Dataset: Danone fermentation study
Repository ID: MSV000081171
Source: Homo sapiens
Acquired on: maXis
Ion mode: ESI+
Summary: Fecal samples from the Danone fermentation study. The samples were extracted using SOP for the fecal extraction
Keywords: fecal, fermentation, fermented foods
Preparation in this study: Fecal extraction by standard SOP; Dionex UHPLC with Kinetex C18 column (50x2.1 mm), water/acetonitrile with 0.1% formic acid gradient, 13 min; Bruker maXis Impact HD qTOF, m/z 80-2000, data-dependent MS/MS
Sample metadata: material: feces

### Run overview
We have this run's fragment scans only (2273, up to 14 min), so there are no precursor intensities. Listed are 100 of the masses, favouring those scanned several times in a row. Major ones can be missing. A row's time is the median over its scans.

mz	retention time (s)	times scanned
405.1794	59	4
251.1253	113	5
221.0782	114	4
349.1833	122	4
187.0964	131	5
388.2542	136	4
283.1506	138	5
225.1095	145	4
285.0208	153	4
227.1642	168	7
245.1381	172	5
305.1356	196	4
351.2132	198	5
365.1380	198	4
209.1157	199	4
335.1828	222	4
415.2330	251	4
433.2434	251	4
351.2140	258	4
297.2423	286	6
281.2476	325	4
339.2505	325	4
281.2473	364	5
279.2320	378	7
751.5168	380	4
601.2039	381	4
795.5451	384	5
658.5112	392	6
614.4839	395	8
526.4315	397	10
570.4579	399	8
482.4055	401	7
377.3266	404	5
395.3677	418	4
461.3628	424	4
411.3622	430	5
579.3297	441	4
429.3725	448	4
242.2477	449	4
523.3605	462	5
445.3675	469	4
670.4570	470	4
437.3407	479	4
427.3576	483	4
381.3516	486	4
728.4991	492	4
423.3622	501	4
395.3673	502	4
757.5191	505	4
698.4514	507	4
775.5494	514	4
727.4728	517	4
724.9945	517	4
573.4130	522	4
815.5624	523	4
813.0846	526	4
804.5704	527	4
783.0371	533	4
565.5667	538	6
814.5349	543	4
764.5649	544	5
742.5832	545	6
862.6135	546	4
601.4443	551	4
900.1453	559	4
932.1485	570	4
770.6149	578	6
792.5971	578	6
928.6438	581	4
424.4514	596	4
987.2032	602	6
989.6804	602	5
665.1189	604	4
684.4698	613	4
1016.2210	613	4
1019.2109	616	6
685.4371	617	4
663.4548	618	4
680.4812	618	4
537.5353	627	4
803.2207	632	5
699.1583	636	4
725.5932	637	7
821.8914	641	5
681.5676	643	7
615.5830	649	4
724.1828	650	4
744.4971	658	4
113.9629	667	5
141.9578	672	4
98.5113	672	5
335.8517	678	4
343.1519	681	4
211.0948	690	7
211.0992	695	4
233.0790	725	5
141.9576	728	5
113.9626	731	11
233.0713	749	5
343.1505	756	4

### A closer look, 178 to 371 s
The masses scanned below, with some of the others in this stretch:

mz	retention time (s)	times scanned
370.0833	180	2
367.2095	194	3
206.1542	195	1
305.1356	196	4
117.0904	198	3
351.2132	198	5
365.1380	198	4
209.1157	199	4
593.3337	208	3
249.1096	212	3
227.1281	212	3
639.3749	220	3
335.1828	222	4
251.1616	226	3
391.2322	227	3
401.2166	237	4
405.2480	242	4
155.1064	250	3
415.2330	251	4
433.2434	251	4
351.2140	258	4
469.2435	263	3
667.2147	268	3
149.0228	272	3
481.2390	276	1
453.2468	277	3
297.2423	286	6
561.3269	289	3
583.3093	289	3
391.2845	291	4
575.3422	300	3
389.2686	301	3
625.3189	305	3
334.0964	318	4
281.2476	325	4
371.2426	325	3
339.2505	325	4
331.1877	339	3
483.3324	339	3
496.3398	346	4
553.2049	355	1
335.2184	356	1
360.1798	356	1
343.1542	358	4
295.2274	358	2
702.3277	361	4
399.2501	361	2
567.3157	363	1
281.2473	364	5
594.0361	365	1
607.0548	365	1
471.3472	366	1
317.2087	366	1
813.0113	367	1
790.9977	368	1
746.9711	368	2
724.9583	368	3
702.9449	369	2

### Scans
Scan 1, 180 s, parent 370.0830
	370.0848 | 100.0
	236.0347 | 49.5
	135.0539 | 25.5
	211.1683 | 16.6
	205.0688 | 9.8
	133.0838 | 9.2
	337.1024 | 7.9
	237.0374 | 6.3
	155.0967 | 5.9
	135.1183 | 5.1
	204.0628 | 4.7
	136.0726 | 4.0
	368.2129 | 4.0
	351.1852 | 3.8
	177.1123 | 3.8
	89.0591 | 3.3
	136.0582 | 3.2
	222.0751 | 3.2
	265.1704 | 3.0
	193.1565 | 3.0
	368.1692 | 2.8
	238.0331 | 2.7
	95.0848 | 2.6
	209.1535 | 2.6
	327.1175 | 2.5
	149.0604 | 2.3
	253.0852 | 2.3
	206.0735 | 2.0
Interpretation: The ion is C16H15F3N3O2S+.
Peak assignments:
- 95.0848: C7H11+
- 149.0604: C9H9O2+
- 155.0967: C8H12FN2+
- 253.0852: C14H15F2S+
- 337.1024: C16H14F3N3O2+•
- 370.0848: precursor

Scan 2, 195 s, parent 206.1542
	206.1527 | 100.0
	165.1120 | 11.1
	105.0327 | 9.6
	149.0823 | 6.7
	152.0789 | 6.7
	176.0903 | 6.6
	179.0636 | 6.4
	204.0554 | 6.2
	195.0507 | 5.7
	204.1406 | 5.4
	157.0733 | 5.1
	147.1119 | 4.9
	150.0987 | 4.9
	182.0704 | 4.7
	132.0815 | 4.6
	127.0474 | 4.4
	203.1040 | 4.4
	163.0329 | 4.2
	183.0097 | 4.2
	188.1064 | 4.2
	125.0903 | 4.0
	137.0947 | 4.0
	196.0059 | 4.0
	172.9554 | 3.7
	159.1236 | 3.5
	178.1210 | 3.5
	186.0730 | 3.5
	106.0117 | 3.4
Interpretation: Best ion formula, uncertain: C13H20NO+.

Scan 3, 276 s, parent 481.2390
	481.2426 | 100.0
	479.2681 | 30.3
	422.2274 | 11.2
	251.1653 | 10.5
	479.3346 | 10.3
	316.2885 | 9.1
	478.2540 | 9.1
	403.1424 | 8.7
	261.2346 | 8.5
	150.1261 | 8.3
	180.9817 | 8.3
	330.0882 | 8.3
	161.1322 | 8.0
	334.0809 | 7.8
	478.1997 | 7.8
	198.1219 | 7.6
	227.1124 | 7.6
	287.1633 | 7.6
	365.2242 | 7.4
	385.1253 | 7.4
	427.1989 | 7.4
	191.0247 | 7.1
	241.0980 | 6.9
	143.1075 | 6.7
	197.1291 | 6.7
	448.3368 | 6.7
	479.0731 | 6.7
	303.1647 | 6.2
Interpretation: Low-mass fragments fit 161.1322 C12H17+.

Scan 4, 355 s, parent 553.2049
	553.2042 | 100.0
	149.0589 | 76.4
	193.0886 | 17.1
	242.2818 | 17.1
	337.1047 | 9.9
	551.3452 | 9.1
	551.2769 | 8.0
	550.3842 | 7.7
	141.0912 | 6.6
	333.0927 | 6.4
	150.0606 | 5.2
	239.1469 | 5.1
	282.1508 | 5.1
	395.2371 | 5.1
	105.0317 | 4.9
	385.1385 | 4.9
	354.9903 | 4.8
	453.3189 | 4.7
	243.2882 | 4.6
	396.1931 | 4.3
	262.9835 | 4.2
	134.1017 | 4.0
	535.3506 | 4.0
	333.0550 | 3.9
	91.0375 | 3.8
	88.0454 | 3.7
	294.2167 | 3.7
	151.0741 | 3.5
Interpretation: Best ion formula, uncertain: C28H34NaO10+.
Peak assignments:
- 105.0317: C5H6NaO+
- 141.0912: C8H13O2+
- 149.0589: C9H9O2+
- 333.0927: C15H18NaO7+
- 385.1385: C23H22NaO4+
- 553.2042: precursor
Chance of each structure for C28H34O10 [M+Na]+:
- bis[2-(2-benzoyloxyethoxy)ethyl] hexanedioate, O=C(CCCCC(=O)OCCOCCOC(=O)c1ccccc1)OCCOCCOC(=O)c1ccccc1: 20%
- not listed: 80%

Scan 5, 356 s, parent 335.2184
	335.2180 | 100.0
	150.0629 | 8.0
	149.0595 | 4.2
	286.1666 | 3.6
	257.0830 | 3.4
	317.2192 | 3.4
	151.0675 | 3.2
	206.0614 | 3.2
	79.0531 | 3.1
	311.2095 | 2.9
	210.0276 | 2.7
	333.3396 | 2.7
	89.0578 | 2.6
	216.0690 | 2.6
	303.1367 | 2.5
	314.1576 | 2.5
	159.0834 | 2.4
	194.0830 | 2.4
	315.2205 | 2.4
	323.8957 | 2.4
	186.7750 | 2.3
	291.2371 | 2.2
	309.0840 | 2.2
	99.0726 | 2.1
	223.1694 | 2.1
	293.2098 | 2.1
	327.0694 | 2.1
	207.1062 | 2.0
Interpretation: Best ion formula, uncertain: C18H32NaO4+. A better scan would help confirm this.

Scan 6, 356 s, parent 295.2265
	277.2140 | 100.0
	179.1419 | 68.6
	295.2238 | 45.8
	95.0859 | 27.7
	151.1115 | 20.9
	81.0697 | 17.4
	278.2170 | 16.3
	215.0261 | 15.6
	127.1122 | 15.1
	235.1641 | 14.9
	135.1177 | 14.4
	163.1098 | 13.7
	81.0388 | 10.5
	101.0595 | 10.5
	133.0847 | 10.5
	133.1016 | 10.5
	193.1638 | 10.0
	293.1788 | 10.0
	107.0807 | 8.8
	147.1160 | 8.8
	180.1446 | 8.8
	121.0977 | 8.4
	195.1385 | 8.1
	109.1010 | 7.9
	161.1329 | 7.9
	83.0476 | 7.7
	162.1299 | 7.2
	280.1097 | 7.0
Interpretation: The ion is C18H31O3+.

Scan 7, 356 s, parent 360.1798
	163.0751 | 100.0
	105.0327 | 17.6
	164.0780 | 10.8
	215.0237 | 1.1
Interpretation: [M+NH4]+ of C20H22O5; best candidate, uncertain: Di(propylene glycol) dibenzoate, CC(COCC(C)OC(=O)c1ccccc1)OC(=O)c1ccccc1.
Peak assignments:
- 105.0327: C7H5O+
- 163.0751: C10H11O2+
Chance of each structure for C20H22O5 [M+NH4]+:
- Di(propylene glycol) dibenzoate, CC(COCC(C)OC(=O)c1ccccc1)OC(=O)c1ccccc1: 51%
- 2-(2-benzoyloxypropoxy)propyl benzoate, CC(COC(=O)c1ccccc1)OCC(C)OC(=O)c1ccccc1: 14%
- 2-(1-benzoyloxypropan-2-yloxy)propyl benzoate, CC(COC(=O)c1ccccc1)OC(C)COC(=O)c1ccccc1: 6%
- 3-(3-benzoyloxypropoxy)propyl benzoate, O=C(OCCCOCCCOC(=O)c1ccccc1)c1ccccc1: 4%
- not listed: 25%

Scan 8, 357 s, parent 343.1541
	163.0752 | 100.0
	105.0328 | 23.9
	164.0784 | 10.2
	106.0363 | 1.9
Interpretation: Comes out with scan 7, and the two masses fit one molecule, C20H22O5, as [M+NH4]+ there and [M+H]+ here. [M+H]+ of C20H22O5; probably Di(propylene glycol) dibenzoate, CC(COCC(C)OC(=O)c1ccccc1)OC(=O)c1ccccc1 or a near isomer.
Peak assignments:
- 105.0328: C7H5O+
- 163.0752: C10H11O2+
Chance of each structure for C20H22O5 [M+H]+:
- Di(propylene glycol) dibenzoate, CC(COCC(C)OC(=O)c1ccccc1)OC(=O)c1ccccc1: 34%
- 2-(2-benzoyloxypropoxy)propyl benzoate, CC(COC(=O)c1ccccc1)OCC(C)OC(=O)c1ccccc1: 11%
- 3-(3-benzoyloxypropoxy)propyl benzoate, O=C(OCCCOCCCOC(=O)c1ccccc1)c1ccccc1: 10%
- 2-(1-benzoyloxypropan-2-yloxy)propyl benzoate, CC(COC(=O)c1ccccc1)OC(C)COC(=O)c1ccccc1: 9%
- not listed: 36%

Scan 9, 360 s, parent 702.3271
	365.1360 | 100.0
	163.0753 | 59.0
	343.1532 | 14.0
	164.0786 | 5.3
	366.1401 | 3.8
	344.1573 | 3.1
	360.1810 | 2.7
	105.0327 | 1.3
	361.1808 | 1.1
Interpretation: Comes out with scan 8, and together they fit one molecule, C20H22O5, as [M+H]+ there and [2M+NH4]+ here. [2M+NH4]+ of C20H22O5; best candidate, uncertain: Di(propylene glycol) dibenzoate, CC(COCC(C)OC(=O)c1ccccc1)OC(=O)c1ccccc1. Class: Benzene and substituted derivatives. Another ion of the same compound would help confirm this.
Peak assignments:
- 163.0753: C10H11O2+
- 343.1532: C20H23O5+
- 365.1360: C22H21O5+

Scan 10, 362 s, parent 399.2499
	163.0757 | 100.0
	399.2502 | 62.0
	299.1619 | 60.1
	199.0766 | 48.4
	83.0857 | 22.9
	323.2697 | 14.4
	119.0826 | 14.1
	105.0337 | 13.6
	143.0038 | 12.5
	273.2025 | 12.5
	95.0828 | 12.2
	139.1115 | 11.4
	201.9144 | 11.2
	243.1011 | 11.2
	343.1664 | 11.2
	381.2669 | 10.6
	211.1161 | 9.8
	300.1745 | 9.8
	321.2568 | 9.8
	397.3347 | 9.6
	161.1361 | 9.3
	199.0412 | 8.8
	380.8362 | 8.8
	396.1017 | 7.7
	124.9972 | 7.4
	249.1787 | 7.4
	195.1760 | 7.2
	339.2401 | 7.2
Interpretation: [M+H]+ of C18H39O7P; best candidate, uncertain: Tri(butoxyethyl)phosphate, CCCCOCCOP(=O)(OCCOCCCC)OCCOCCCC.
Peak assignments:
- 83.0857: C6H11+
- 105.0337: C7H5O+
- 139.1115: C9H15O+
- 163.0757: C10H11O2+
- 299.1619: C12H28O6P+
- 399.2502: precursor
Chance of each structure for C18H39O7P [M+H]+:
- Tri(butoxyethyl)phosphate, CCCCOCCOP(=O)(OCCOCCCC)OCCOCCCC: 68%
- tris[1-(2-methylpropoxy)ethyl] phosphate, CC(C)COC(C)OP(=O)(OC(C)OCC(C)C)OC(C)OCC(C)C: 4%
- not listed: 28%

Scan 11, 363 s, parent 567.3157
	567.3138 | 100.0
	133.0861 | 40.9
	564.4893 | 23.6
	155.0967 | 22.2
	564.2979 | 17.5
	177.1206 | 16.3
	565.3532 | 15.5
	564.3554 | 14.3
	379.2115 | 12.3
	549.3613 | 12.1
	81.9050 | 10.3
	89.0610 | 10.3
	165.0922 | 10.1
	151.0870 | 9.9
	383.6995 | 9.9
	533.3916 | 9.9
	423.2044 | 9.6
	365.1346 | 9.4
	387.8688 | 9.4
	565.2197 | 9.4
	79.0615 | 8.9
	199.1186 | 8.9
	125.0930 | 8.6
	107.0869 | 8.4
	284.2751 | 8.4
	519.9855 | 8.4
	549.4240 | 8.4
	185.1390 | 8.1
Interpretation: Best ion formula, uncertain: C30H47O10+.

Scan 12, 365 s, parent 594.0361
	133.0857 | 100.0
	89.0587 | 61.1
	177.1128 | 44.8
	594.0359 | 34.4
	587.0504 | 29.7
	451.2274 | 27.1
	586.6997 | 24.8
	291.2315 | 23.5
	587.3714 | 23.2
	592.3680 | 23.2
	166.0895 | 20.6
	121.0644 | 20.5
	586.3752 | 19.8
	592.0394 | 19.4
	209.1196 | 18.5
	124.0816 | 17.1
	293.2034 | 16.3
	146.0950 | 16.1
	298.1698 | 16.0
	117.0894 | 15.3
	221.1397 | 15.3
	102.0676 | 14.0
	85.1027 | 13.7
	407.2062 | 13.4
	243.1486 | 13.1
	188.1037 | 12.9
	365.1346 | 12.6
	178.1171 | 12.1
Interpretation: Low-mass fragments fit 89.0587 C4H9O2+. Often a marker: 89.0587 (polyethylene glycol unit); isomers are possible.

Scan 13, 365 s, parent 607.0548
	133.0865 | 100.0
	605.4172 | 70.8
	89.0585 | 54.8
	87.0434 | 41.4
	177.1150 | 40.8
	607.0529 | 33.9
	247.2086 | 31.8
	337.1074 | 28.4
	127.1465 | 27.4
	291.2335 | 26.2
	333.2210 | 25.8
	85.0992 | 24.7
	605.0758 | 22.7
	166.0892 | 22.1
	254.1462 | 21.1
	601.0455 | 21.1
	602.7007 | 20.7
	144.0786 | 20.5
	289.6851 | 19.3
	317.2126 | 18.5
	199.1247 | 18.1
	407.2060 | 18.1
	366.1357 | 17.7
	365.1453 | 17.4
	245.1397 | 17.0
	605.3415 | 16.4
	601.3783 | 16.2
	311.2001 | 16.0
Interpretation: Low-mass fragments fit 133.0865 C6H13O3+, 87.0434 C4H7O2+. Often a marker: 133.0865 (polyethylene glycol unit); isomers are possible.

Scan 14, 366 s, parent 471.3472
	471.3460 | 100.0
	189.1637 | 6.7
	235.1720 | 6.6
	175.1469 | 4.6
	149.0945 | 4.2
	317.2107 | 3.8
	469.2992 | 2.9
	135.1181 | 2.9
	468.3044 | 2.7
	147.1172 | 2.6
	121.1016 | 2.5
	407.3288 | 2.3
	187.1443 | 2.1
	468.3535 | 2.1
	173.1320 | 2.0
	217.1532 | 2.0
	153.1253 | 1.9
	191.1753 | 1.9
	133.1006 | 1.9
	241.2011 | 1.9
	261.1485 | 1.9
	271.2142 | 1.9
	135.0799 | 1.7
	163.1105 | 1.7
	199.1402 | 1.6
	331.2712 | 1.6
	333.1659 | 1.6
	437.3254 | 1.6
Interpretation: The ion is C30H47O4+.

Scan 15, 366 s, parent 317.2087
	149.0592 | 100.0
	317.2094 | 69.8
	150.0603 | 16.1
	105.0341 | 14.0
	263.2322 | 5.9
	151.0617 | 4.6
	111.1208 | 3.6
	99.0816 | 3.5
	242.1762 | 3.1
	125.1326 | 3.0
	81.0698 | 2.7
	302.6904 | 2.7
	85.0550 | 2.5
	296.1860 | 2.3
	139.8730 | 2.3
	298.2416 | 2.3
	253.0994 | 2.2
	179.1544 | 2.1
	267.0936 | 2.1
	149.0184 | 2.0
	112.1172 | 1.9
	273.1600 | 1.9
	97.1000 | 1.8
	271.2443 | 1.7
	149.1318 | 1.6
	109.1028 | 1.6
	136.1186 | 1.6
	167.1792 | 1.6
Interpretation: Best ion formula, uncertain: C18H30NaO3+. A better scan would help confirm this.
Peak assignments:
- 105.0341: C7H5O+
- 149.0592: C9H9O2+
- 317.2094: precursor

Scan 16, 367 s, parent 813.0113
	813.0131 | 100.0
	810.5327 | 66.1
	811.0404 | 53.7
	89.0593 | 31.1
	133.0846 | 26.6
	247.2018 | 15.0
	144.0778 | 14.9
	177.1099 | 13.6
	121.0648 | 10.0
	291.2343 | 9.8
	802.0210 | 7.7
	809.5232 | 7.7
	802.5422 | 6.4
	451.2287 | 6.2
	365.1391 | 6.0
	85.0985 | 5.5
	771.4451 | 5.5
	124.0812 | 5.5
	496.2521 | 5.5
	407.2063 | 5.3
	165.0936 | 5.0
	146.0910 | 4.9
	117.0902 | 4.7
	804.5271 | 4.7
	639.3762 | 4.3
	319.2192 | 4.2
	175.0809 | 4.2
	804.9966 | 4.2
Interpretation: Low-mass fragments fit 121.0648 C8H9O+, 89.0593 C4H9O2+. Often a marker: 89.0593 (polyethylene glycol unit); isomers are possible.

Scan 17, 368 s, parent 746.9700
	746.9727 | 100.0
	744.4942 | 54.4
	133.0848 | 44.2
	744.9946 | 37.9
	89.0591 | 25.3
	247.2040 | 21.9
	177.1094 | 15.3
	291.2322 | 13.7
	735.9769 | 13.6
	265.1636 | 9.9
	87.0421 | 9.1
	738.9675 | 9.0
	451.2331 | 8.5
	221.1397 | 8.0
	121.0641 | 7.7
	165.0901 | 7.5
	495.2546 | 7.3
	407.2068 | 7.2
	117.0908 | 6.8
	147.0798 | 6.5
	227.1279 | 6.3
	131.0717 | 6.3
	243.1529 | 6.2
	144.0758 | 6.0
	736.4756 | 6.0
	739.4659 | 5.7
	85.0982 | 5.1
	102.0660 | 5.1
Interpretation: Low-mass fragments fit 144.0758 C5H10N3O2+, 89.0591 C4H9O2+. Often a marker: 89.0591 (polyethylene glycol unit); isomers are possible.

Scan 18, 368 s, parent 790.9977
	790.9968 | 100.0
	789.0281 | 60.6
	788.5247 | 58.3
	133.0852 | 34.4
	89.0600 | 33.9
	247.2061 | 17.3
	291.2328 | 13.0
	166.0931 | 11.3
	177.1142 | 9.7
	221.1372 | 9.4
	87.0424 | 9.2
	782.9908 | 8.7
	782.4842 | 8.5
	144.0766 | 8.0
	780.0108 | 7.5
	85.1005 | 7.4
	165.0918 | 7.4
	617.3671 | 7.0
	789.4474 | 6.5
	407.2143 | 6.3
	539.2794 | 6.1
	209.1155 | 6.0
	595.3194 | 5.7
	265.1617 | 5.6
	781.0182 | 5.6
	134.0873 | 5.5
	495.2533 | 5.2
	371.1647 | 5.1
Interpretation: Low-mass fragments fit 89.0600 C4H9O2+, 85.1005 C6H13+. Often a marker: 89.0600 (polyethylene glycol unit); isomers are possible.

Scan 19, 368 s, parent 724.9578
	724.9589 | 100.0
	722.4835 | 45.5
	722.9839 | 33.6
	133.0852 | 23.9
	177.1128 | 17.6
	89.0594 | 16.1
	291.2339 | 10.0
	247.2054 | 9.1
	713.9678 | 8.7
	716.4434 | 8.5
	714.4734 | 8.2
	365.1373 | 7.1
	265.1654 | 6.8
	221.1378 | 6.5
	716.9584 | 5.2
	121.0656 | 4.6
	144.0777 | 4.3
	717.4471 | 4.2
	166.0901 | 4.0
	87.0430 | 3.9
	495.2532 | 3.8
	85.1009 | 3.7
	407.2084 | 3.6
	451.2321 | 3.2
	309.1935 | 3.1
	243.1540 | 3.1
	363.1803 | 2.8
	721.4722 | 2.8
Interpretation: Low-mass fragments fit 89.0594 C4H9O2+, 85.1009 C6H13+. Often a marker: 89.0594 (polyethylene glycol unit); isomers are possible.

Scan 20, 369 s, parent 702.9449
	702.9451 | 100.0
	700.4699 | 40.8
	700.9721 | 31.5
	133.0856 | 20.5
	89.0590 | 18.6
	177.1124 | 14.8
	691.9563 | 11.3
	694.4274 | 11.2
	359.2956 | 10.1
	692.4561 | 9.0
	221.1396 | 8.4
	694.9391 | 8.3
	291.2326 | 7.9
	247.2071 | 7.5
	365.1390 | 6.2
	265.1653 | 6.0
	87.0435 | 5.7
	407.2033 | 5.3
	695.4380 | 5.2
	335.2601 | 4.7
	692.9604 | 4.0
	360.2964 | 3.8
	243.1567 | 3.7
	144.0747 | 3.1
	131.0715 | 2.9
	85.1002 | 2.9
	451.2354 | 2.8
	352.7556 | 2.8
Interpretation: Low-mass fragments fit 89.0590 C4H9O2+, 87.0435 C4H7O2+, 85.1002 C6H13+. Often a marker: 89.0590 (polyethylene glycol unit); isomers are possible.

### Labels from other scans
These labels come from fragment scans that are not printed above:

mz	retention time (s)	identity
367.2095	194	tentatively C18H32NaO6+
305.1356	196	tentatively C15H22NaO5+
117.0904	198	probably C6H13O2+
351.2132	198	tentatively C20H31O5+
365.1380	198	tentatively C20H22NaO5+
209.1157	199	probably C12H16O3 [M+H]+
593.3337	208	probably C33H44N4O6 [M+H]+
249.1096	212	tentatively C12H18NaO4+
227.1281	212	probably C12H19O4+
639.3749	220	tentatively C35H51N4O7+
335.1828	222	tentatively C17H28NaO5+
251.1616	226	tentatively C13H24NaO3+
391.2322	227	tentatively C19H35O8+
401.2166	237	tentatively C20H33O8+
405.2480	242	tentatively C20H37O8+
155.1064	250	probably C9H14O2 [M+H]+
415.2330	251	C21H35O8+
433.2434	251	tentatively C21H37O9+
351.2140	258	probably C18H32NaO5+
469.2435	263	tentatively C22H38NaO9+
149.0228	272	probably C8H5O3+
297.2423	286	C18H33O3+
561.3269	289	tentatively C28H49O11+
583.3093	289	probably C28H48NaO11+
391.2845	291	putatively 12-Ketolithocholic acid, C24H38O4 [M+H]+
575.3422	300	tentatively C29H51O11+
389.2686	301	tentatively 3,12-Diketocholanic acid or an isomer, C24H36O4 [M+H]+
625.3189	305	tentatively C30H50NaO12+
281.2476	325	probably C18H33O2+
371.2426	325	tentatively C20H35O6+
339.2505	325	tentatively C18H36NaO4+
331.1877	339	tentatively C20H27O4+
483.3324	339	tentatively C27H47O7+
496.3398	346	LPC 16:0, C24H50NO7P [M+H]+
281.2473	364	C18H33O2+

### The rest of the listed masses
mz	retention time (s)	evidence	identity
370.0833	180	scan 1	C16H15F3N3O2S+
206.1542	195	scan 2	tentatively C13H20NO+
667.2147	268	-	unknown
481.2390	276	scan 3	unknown
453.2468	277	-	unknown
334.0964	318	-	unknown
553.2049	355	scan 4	tentatively C28H34NaO10+
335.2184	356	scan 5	tentatively C18H32NaO4+
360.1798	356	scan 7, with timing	probably [M+NH4]+ of the molecule that gives 343.1542 (likely Di(propylene glycol) dibenzoate or an isomer), usually a lab contaminant
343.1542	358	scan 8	likely Di(propylene glycol) dibenzoate or an isomer, C20H22O5 [M+H]+, usually a lab contaminant
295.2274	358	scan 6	probably C18H31O3+
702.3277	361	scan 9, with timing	probably [2M+NH4]+ of the molecule that gives 343.1542 (likely Di(propylene glycol) dibenzoate or an isomer), usually a lab contaminant
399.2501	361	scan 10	tentatively Tri(butoxyethyl)phosphate, C18H39O7P [M+H]+, usually a lab contaminant
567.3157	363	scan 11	tentatively C30H47O10+
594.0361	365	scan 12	unknown
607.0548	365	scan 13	unknown
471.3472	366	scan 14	probably C30H47O4+
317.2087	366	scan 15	tentatively C18H30NaO3+
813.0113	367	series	probably an ethoxylated polymer, one of a series 44.026 Da apart in neutral mass
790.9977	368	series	probably an ethoxylated polymer, one of a series 44.026 Da apart in neutral mass
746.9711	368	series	probably an ethoxylated polymer, one of a series 44.026 Da apart in neutral mass
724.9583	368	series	probably an ethoxylated polymer, one of a series 44.026 Da apart in neutral mass
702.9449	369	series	probably an ethoxylated polymer, one of a series 44.026 Da apart in neutral mass

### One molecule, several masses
- At 358 s, 3 masses probably come from one molecule, likely Di(propylene glycol) dibenzoate or an isomer (C20H22O5), usually a lab contaminant: 343.1542 [M+H]+, 360.1798 [M+NH4]+ and 702.3277 [2M+NH4]+.